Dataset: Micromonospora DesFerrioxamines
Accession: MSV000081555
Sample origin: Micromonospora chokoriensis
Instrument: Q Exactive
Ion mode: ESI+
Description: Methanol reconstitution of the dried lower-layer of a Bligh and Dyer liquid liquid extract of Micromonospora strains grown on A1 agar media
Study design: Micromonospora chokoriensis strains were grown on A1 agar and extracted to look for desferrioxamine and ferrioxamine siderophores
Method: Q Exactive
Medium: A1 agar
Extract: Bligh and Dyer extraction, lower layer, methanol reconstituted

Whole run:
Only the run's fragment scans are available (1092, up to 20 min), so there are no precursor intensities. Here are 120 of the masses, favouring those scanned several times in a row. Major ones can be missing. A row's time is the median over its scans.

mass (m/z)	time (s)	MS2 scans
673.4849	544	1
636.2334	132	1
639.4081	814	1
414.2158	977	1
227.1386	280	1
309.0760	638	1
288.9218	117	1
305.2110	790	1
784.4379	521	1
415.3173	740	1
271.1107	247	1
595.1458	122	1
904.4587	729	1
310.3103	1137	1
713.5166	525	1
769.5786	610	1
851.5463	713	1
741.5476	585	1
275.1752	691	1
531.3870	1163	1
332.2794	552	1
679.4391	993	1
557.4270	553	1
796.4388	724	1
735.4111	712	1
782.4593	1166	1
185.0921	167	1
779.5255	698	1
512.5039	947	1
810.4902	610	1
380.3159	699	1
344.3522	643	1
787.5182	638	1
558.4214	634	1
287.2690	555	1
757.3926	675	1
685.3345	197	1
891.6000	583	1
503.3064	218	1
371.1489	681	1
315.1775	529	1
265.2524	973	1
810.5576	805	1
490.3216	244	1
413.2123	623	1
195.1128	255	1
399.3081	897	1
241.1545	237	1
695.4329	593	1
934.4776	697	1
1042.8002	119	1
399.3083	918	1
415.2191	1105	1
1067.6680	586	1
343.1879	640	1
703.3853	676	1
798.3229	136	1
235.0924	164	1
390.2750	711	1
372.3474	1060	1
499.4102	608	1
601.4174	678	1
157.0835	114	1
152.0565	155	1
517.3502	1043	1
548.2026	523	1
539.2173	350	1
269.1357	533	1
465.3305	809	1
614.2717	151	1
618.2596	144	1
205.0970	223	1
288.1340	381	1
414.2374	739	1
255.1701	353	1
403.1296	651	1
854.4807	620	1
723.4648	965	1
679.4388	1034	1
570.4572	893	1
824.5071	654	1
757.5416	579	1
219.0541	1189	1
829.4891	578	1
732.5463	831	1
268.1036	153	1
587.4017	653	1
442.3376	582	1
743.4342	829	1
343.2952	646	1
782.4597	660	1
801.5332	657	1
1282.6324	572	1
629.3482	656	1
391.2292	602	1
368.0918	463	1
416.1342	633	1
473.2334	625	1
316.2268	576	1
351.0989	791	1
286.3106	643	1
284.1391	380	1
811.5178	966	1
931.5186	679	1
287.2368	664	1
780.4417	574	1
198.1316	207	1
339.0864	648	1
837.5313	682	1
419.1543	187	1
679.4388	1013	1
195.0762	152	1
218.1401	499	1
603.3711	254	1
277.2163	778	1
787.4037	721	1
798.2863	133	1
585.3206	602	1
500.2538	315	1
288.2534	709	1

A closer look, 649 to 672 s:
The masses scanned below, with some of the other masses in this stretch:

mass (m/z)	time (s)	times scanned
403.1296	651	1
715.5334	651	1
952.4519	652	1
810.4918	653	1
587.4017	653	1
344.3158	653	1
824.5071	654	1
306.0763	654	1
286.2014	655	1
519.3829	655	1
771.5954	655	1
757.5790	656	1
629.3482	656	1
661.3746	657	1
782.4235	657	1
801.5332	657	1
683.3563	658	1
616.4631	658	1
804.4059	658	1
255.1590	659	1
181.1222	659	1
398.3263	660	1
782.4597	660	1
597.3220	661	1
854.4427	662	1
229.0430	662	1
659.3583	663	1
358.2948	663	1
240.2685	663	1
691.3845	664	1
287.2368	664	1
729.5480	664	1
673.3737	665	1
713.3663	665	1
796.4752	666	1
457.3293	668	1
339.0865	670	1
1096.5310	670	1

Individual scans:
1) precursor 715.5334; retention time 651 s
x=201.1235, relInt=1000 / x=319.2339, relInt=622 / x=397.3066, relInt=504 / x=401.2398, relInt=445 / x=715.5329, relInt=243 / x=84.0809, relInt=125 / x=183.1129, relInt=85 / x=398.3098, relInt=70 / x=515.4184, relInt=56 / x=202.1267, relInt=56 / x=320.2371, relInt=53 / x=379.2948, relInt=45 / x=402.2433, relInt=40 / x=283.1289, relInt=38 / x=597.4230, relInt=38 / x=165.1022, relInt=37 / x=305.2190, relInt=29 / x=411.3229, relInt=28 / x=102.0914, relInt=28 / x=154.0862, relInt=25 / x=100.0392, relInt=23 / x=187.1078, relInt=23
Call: Tentatively CCCCCCCCCCCCC(=O)N(O)CCCCCNC(=O)CCC(=O)N(O)CCCCCNC(=O)CCC(=O)N(O)CCCCCN or a related isomer (C36H70N6O8, [M+H]+). Confidence 0.52.
Chance of each structure for C36H70N6O8 [M+H]+: 0.31 CCCCCCCCCCCCC(=O)N(O)CCCCCNC(=O)CCC(=O)N(O)CCCCCNC(=O)CCC(=O)N(O)CCCCCN; 0.29 CC(C)CCCCCCCCCC(=O)N(O)CCCCCNC(=O)CCC(=O)N(O)CCCCCNC(=O)CCC(=O)N(O)CCCCCN; 0.40 not listed
Assigned peaks: 84.0809 C5H10N+; 183.1129 C9H15N2O2+; 201.1235 C9H17N2O3+; 319.2339 C14H31N4O4+; 379.2948 C22H39N2O3+; 397.3066 C22H41N2O4+; 401.2398 C18H33N4O6+; 715.5329 C36H71N6O8+ precursor

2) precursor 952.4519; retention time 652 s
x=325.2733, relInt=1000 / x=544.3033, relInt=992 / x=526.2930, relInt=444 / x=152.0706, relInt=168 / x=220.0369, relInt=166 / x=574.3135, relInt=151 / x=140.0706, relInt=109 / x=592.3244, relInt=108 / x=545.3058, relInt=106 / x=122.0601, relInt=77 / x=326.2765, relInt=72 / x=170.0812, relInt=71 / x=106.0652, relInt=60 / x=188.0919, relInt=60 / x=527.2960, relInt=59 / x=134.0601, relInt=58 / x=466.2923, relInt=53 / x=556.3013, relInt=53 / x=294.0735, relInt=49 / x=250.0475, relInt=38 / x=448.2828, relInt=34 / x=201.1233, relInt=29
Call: By mass alone: 170.0812 C8H12NO3+, 152.0706 C8H10NO2+, 140.0706 C7H10NO2+, 122.0601 C7H8NO+, 106.0652 C7H8N+.

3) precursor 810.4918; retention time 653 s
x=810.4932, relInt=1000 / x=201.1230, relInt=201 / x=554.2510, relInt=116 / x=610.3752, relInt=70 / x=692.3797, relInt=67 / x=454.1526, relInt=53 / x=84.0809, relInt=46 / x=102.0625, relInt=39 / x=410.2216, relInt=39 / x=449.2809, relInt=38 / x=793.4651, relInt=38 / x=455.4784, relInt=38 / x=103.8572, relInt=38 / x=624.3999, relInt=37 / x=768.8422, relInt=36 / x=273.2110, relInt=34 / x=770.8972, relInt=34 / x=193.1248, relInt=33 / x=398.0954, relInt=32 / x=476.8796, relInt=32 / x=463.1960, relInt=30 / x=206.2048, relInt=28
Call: Losses from the precursor: NH3 to 793.4651. By mass alone: 84.0809 C5H10N+.

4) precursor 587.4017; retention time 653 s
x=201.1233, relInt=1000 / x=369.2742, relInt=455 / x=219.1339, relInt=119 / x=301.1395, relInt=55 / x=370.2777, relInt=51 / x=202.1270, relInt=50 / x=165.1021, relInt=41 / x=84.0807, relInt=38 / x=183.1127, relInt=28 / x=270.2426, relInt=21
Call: Tentatively CC(C)CCCCCCCC(=O)N(O)CCCCCNC(=O)CCC(=O)N(O)CCCCCNC(=O)CCC(=O)O or a related isomer (C29H54N4O8, [M+H]+). Confidence 0.69. Class: Fatty Acyls.
Assigned peaks: 165.1021 C9H13N2O+; 201.1233 C9H17N2O3+; 219.1339 C9H19N2O4+; 301.1395 C13H21N2O6+; 369.2742 C20H37N2O4+

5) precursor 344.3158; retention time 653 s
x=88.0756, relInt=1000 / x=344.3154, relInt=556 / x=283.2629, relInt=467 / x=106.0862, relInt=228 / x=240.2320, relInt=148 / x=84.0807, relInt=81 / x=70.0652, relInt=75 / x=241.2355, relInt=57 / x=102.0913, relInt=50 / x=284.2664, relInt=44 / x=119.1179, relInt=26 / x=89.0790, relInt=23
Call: Tentatively N,N-bis(2-hydroxyethyl)hexadecanamide, CCCCCCCCCCCCCCCC(=O)N(CCO)CCO or a related isomer (C20H41NO3, [M+H]+). Confidence 0.65. Class: Fatty Acyls.
Assigned peaks: 70.0652 C4H8N+; 84.0807 C5H10N+; 88.0756 C4H10NO+; 102.0913 C5H12NO+; 106.0862 C4H12NO2+; 240.2320 C15H30NO+ loss of C5H12O2; 283.2629 C18H35O2+ loss of C2H7NO; 344.3154 C20H42NO3+ precursor

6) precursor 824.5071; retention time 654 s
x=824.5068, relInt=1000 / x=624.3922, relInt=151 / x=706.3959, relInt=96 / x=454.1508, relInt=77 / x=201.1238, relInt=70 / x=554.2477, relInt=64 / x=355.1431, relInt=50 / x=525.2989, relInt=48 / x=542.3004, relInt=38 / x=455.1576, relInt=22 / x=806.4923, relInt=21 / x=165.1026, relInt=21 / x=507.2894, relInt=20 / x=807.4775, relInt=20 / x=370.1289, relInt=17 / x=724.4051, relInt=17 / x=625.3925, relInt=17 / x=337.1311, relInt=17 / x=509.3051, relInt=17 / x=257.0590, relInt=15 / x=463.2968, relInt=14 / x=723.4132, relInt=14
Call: By mass alone: 165.1026 C9H13N2O+.

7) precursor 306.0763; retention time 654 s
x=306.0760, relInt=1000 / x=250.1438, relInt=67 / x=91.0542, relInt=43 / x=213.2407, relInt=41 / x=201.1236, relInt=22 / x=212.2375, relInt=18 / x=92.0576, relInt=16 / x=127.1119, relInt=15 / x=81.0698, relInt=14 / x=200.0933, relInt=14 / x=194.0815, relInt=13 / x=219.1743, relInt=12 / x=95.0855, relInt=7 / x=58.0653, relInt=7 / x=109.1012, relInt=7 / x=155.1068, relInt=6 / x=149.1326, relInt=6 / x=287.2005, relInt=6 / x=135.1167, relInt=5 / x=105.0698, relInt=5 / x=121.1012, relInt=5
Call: By mass alone: 155.1068 C9H15O2+, 127.1119 C8H15O+, 105.0698 C8H9+, 95.0855 C7H11+, 91.0542 C7H7+, 81.0698 C6H9+, 58.0653 C3H8N+.

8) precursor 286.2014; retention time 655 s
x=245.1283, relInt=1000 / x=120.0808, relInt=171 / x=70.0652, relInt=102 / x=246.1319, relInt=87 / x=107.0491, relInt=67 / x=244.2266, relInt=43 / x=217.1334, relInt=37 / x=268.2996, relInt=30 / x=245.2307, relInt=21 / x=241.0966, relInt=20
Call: By mass alone: 70.0652 C4H8N+.

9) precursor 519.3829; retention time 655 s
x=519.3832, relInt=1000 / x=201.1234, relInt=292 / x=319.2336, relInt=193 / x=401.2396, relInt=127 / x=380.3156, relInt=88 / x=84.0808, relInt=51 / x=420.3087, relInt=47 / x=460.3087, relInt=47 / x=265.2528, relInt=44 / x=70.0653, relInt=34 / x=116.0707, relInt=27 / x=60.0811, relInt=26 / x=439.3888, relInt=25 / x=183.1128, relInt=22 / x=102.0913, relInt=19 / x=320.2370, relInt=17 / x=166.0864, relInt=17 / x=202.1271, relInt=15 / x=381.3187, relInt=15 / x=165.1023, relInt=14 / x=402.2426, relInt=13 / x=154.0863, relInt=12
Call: Losses from the precursor: C3H9N to 460.3087. By mass alone: 116.0707 C5H10NO2+, 102.0913 C5H12NO+, 84.0808 C5H10N+, 70.0653 C4H8N+, 60.0811 C3H10N+.

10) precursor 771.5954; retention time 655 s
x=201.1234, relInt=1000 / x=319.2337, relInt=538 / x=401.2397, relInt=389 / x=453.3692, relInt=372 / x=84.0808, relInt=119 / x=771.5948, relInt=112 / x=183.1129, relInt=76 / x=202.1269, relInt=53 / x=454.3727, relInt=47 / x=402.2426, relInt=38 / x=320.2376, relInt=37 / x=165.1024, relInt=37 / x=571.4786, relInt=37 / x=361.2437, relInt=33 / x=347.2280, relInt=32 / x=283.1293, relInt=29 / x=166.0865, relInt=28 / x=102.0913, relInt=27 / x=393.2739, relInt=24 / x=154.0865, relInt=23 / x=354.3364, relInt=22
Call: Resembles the [M+H]+ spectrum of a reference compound (CCCCCCCCCCCCCC(=O)N(O)CCCCCNC(=O)CCC(=O)N(O)CCCCCNC(=O)CCC(=O)N(O)CCCCCN, m/z 729.5484); the precursor differs by +C3H6. Formula C40H78N6O8, [M+H]+. Reads as C3H6 more (longer chain). The link is tentative.
Assigned peaks: 165.1024 C9H13N2O+; 183.1129 C9H15N2O2+; 201.1234 C9H17N2O3+; 354.3364 C22H44NO2+; 401.2397 C18H33N4O6+; 453.3692 C26H49N2O4+; 771.5948 C40H79N6O8+ precursor

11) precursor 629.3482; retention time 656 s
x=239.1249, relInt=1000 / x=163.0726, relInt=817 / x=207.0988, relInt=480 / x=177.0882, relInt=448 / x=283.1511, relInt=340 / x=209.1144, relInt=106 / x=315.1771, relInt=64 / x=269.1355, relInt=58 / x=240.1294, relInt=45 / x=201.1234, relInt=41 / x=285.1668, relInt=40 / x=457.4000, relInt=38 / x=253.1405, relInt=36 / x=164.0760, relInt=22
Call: No annotation.

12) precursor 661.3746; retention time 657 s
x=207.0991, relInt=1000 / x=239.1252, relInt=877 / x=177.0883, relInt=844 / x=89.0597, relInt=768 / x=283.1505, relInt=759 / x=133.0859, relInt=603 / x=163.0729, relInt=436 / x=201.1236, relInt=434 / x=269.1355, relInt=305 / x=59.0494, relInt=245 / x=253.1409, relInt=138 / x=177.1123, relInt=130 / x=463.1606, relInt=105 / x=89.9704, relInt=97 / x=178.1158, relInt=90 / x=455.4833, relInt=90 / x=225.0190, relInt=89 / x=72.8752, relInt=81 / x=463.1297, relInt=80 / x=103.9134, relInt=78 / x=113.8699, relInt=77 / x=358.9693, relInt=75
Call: By mass alone: 133.0859 C6H13O3+, 89.0597 C4H9O2+, 59.0494 C3H7O+.

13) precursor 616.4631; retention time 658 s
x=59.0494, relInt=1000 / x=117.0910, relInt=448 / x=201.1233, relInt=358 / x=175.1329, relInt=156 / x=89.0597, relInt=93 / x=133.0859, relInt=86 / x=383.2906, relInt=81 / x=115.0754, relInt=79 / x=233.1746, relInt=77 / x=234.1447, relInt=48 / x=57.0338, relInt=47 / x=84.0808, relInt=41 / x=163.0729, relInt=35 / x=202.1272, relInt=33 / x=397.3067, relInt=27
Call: Likely PPG (10), CC(O)COC(C)COC(C)COC(C)COC(C)COC(C)COC(C)COC(C)COC(C)COC(C)CO (C30H62O11, [M+NH4]+). Confidence 0.78. Class: Organooxygen compounds.
Chance of each structure for C30H62O11 [M+NH4]+: 0.78 PPG (10), CC(O)COC(C)COC(C)COC(C)COC(C)COC(C)COC(C)COC(C)COC(C)COC(C)CO; 0.06 CC(O)COC(C)COC(C)COC(C)COC(C)COCC(C)OCC(C)OCC(C)OCC(C)OCC(C)O; 0.16 not listed
Assigned peaks: 57.0338 C3H5O+; 59.0494 C3H7O+; 89.0597 C4H9O2+ (piece *COC(C)CO); 115.0754 C6H11O2+; 117.0910 C6H13O2+; 133.0859 C6H13O3+; 175.1329 C9H19O3+; 233.1746 C12H25O4+

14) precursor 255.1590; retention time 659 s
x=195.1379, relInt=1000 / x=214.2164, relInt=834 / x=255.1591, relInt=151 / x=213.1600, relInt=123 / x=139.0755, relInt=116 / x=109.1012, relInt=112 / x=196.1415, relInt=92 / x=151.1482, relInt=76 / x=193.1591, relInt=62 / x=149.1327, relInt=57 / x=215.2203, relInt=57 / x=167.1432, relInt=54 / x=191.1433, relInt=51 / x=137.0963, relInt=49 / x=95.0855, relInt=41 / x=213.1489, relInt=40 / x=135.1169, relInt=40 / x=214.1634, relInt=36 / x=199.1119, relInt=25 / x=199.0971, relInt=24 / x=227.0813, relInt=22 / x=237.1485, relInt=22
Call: Ion C14H23O4+, likely [M+H]+ of C14H22O4; structure open. A better scan would help confirm this. Confidence 0.85.
Assigned peaks: 95.0855 C7H11+ loss of C7H12O4; 109.1012 C8H13+ loss of C6H10O4; 137.0963 C9H13O+ loss of C5H10O3; 139.0755 C8H11O2+ loss of C6H12O2; 149.1327 C11H17+ loss of C3H6O4; 151.1482 C11H19+ loss of C3H4O4; 167.1432 C11H19O+ loss of C3H4O3; 191.1433 C13H19O+ loss of CH2O2 + H2O; 193.1591 C13H21O+ loss of CH2O3; 195.1379 C12H19O2+ loss of C2H4O2; 255.1591 C14H23O4+ precursor

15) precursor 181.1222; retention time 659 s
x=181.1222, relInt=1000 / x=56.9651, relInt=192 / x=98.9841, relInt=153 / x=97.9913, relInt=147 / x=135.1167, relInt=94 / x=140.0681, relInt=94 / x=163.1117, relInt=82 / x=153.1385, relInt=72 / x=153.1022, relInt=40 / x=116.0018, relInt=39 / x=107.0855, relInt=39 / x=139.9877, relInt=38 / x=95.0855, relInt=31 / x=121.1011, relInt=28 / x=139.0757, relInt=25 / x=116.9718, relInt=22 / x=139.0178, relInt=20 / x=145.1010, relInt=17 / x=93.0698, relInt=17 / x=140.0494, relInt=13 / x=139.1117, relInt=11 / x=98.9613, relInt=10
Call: Tentative composition C11H17O2+.

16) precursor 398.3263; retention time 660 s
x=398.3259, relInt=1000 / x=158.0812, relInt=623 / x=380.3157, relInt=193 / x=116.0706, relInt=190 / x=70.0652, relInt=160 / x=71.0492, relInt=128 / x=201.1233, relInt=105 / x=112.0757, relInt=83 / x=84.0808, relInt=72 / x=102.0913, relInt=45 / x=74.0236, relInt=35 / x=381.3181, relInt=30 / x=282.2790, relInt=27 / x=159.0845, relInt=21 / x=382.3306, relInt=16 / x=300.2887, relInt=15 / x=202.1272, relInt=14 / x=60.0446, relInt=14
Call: Tentative composition C23H44NO4+. Confidence 0.63. Class: Carboxylic acids and derivatives.
Assigned peaks: 70.0652 C4H8N+; 71.0492 C4H7O+; 74.0236 C2H4NO2+; 84.0808 C5H10N+; 102.0913 C5H12NO+; 112.0757 C6H10NO+; 116.0706 C5H10NO2+; 158.0812 C7H12NO3+; 282.2790 C18H36NO+ loss of C5H8O3; 380.3157 C23H42NO3+ loss of H2O; 398.3259 C23H44NO4+ precursor

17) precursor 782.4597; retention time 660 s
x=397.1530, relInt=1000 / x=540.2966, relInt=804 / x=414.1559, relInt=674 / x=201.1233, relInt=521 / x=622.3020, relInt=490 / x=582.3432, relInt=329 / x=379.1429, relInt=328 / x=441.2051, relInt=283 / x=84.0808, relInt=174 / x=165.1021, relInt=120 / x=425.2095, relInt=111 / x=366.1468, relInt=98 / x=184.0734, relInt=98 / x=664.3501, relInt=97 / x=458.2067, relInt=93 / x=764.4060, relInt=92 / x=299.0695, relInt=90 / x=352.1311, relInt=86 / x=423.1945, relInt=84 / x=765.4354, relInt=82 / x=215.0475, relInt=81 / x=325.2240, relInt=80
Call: By mass alone: 165.1021 C9H13N2O+, 84.0808 C5H10N+.

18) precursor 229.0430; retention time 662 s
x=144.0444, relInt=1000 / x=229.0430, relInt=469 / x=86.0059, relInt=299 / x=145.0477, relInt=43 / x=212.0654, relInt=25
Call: Ion C12H9N2OS+, likely [M+H]+ of C12H8N2OS; structure open. Confidence 0.99. Class: Indoles and derivatives.
Assigned peaks: 86.0059 C3H4NS+ loss of C9H5NO; 144.0444 C9H6NO+ loss of C3H3NS; 229.0430 C12H9N2OS+ precursor

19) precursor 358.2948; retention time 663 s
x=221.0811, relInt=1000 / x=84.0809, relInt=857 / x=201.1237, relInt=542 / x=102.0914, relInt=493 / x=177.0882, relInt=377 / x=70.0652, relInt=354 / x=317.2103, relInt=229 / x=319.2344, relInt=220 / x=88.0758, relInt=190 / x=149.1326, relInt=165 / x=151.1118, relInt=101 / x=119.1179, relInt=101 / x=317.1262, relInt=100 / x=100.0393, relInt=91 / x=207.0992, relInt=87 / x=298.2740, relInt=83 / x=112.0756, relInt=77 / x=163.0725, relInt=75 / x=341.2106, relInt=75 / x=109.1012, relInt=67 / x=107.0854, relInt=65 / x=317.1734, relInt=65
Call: Tentative composition C20H40NO4+.

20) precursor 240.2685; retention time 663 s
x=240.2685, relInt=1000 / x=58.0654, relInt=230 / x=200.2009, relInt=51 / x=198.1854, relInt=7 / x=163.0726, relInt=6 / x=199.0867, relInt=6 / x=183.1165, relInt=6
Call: The ion is C16H34N+. Confidence 0.97.
Assigned peaks: 58.0654 C3H8N+ loss of C13H26; 240.2685 C16H34N+ precursor

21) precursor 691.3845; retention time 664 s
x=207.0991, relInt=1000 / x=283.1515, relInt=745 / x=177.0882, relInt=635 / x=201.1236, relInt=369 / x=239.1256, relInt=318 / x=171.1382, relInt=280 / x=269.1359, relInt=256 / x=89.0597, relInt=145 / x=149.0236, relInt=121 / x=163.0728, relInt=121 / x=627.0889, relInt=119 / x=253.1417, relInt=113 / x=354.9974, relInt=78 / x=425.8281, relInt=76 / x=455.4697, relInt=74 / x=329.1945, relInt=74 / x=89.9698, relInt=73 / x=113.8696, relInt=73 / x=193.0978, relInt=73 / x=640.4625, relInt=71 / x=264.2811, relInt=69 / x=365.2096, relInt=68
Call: By mass alone: 171.1382 C10H19O2+, 89.0597 C4H9O2+.

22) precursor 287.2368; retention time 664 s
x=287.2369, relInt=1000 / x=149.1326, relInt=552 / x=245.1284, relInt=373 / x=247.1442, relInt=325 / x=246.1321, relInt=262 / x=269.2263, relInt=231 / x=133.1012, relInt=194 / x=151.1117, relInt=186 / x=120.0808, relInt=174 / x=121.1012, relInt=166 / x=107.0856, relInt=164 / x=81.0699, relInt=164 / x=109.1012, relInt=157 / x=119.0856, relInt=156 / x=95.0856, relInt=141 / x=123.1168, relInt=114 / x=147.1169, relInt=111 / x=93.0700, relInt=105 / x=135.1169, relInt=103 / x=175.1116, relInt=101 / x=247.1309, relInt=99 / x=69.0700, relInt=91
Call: Losses from the precursor: H2O to 269.2263. By mass alone: 151.1117 C10H15O+, 149.1326 C11H17+, 147.1169 C11H15+, 135.1169 C10H15+, 133.1012 C10H13+, 123.1168 C9H15+, 121.1012 C9H13+, 119.0856 C9H11+, 109.1012 C8H13+, 107.0856 C8H11+, 95.0856 C7H11+, 93.0700 C7H9+, 81.0699 C6H9+, 69.0700 C5H9+.

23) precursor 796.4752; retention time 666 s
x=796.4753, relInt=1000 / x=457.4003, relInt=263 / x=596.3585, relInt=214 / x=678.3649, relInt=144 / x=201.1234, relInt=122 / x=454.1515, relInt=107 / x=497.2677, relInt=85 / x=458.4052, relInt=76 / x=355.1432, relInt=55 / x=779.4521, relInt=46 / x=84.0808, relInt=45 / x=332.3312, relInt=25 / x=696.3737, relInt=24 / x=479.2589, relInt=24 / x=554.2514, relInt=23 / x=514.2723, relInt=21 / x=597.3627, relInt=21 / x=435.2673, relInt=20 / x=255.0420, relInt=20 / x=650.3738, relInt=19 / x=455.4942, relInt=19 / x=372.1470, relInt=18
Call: By mass alone: 84.0808 C5H10N+.

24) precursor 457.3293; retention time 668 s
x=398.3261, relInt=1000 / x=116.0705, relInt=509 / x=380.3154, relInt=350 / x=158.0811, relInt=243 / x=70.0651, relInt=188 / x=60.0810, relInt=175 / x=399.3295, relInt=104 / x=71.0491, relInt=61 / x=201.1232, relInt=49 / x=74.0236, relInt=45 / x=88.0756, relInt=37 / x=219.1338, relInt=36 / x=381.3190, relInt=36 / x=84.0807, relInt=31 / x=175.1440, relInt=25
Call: By mass alone: 158.0811 C7H12NO3+, 116.0705 C5H10NO2+, 71.0491 C4H7O+, 70.0651 C4H8N+, 60.0810 C3H10N+.

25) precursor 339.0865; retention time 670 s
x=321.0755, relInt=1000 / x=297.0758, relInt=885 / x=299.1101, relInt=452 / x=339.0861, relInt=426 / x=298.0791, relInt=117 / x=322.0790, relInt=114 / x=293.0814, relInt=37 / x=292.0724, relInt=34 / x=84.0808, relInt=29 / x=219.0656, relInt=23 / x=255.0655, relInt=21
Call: Tentatively Rabelomycin, CC1(O)CC(=O)c2c(cc(O)c3c2C(=O)c2cccc(O)c2C3=O)C1 or a related isomer (C19H14O6, [M+H]+). Confidence 0.58. Class: Angucyclines.
Chance of each structure for C19H14O6 [M+H]+: 0.16 Rabelomycin, CC1(O)CC(=O)c2c(cc(O)c3c2C(=O)c2cccc(O)c2C3=O)C1; 0.84 not listed
Assigned peaks: 297.0758 C17H13O5+ loss of C2H2O; 321.0755 C19H13O5+ loss of H2O; 339.0861 C19H15O6+ precursor

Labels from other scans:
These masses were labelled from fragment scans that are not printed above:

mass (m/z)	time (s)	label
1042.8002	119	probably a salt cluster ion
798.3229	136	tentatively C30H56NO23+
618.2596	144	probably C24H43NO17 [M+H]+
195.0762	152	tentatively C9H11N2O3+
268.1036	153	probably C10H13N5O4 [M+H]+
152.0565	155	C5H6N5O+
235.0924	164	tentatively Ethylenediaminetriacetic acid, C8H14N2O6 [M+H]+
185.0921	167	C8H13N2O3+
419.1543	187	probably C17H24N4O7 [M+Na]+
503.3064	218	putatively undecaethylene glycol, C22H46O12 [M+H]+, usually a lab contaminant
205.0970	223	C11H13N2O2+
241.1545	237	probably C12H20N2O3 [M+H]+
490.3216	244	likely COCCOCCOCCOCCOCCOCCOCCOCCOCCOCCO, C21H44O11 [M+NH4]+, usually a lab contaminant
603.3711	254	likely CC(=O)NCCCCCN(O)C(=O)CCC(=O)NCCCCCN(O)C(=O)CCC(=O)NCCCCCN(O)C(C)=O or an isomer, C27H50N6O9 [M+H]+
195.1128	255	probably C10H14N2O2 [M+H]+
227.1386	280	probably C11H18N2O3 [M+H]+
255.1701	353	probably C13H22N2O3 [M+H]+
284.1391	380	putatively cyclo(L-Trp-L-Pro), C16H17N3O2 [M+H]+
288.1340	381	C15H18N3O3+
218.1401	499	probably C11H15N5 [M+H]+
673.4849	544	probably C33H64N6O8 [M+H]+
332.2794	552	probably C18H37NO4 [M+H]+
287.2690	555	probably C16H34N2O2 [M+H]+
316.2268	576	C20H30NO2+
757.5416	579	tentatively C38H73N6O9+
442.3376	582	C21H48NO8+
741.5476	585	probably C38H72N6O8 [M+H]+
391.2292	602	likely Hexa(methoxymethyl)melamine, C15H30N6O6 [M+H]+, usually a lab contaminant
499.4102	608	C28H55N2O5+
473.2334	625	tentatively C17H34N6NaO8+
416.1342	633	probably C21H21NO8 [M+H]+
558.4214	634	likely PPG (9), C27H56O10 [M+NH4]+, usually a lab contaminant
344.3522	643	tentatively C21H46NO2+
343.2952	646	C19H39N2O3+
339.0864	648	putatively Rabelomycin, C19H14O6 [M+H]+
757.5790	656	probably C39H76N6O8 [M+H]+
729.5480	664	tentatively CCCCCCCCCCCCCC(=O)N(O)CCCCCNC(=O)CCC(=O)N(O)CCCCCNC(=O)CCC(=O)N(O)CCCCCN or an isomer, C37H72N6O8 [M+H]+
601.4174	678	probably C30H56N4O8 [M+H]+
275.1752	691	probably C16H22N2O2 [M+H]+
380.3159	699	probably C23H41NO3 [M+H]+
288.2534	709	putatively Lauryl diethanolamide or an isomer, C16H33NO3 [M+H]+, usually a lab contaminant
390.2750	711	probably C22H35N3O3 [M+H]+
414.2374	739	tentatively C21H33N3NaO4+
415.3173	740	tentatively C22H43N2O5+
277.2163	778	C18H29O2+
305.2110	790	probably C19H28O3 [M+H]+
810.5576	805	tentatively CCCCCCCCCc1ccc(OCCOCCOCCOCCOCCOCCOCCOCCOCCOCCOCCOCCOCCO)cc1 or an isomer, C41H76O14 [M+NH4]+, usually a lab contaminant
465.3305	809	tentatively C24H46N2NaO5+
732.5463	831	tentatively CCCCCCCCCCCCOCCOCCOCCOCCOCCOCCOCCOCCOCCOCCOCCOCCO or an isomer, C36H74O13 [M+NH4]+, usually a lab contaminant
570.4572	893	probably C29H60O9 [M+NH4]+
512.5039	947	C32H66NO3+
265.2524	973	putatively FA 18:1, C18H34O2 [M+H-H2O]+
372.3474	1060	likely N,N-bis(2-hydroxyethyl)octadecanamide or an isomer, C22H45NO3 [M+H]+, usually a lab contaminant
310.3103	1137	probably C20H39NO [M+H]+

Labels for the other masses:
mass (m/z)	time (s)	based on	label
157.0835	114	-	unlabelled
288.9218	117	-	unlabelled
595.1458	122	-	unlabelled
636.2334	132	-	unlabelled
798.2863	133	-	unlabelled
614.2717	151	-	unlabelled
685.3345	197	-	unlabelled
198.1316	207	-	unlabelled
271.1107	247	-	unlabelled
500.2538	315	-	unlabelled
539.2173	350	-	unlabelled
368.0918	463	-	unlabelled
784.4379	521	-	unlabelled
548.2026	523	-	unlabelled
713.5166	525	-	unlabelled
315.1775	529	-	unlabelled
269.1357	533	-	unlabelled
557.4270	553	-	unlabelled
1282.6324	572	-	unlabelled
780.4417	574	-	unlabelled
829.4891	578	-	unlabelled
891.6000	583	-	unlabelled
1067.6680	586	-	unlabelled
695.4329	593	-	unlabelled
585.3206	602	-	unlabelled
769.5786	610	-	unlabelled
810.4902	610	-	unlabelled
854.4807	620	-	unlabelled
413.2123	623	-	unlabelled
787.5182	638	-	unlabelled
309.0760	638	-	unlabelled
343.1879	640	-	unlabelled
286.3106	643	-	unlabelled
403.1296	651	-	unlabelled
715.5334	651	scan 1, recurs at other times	tentatively CCCCCCCCCCCCC(=O)N(O)CCCCCNC(=O)CCC(=O)N(O)CCCCCNC(=O)CCC(=O)N(O)CCCCCN or an isomer, C36H70N6O8 [M+H]+ (perhaps background, or a peak's tail)
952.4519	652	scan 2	unlabelled
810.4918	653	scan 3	unlabelled
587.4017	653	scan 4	tentatively CC(C)CCCCCCCC(=O)N(O)CCCCCNC(=O)CCC(=O)N(O)CCCCCNC(=O)CCC(=O)O or an isomer, C29H54N4O8 [M+H]+
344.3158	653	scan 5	tentatively N,N-bis(2-hydroxyethyl)hexadecanamide or an isomer, C20H41NO3 [M+H]+, usually a lab contaminant
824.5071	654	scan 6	unlabelled
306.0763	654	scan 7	unlabelled
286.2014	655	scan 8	unlabelled
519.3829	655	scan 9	unlabelled
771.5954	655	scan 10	probably C40H78N6O8 [M+H]+
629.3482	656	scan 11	unlabelled
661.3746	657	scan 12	unlabelled
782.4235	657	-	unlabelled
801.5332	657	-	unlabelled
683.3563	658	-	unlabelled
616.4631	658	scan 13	likely PPG (10), C30H62O11 [M+NH4]+, usually a lab contaminant
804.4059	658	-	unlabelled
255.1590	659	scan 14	probably C14H22O4 [M+H]+
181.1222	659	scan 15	tentatively C11H17O2+
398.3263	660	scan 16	tentatively C23H44NO4+
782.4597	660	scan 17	unlabelled
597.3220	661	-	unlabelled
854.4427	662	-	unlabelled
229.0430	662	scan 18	probably C12H8N2OS [M+H]+
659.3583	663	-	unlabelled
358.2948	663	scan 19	tentatively C20H40NO4+
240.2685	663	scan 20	C16H34N+
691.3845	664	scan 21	unlabelled
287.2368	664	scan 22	unlabelled
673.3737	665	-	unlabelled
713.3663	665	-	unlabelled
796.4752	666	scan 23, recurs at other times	unlabelled (perhaps background, or a peak's tail)
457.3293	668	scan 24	unlabelled
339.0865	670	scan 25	tentatively Rabelomycin or an isomer, C19H14O6 [M+H]+
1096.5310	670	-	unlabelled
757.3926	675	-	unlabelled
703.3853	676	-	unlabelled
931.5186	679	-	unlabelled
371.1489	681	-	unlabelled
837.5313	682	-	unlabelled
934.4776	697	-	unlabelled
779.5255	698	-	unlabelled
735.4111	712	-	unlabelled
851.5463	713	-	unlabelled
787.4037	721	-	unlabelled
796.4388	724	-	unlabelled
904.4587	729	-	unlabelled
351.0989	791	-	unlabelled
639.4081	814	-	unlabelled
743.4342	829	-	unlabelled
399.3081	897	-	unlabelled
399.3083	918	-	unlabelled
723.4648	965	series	likely a PEG-type polymer or detergent, in a series 44.026 Da apart in neutral mass
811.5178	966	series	likely a PEG-type polymer or detergent, in a series 44.026 Da apart in neutral mass
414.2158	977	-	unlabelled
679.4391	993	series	likely a PEG-type polymer or detergent, in a series 44.026 Da apart in neutral mass
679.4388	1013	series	likely a PEG-type polymer or detergent, in a series 44.026 Da apart in neutral mass
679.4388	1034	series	likely a PEG-type polymer or detergent, in a series 44.026 Da apart in neutral mass
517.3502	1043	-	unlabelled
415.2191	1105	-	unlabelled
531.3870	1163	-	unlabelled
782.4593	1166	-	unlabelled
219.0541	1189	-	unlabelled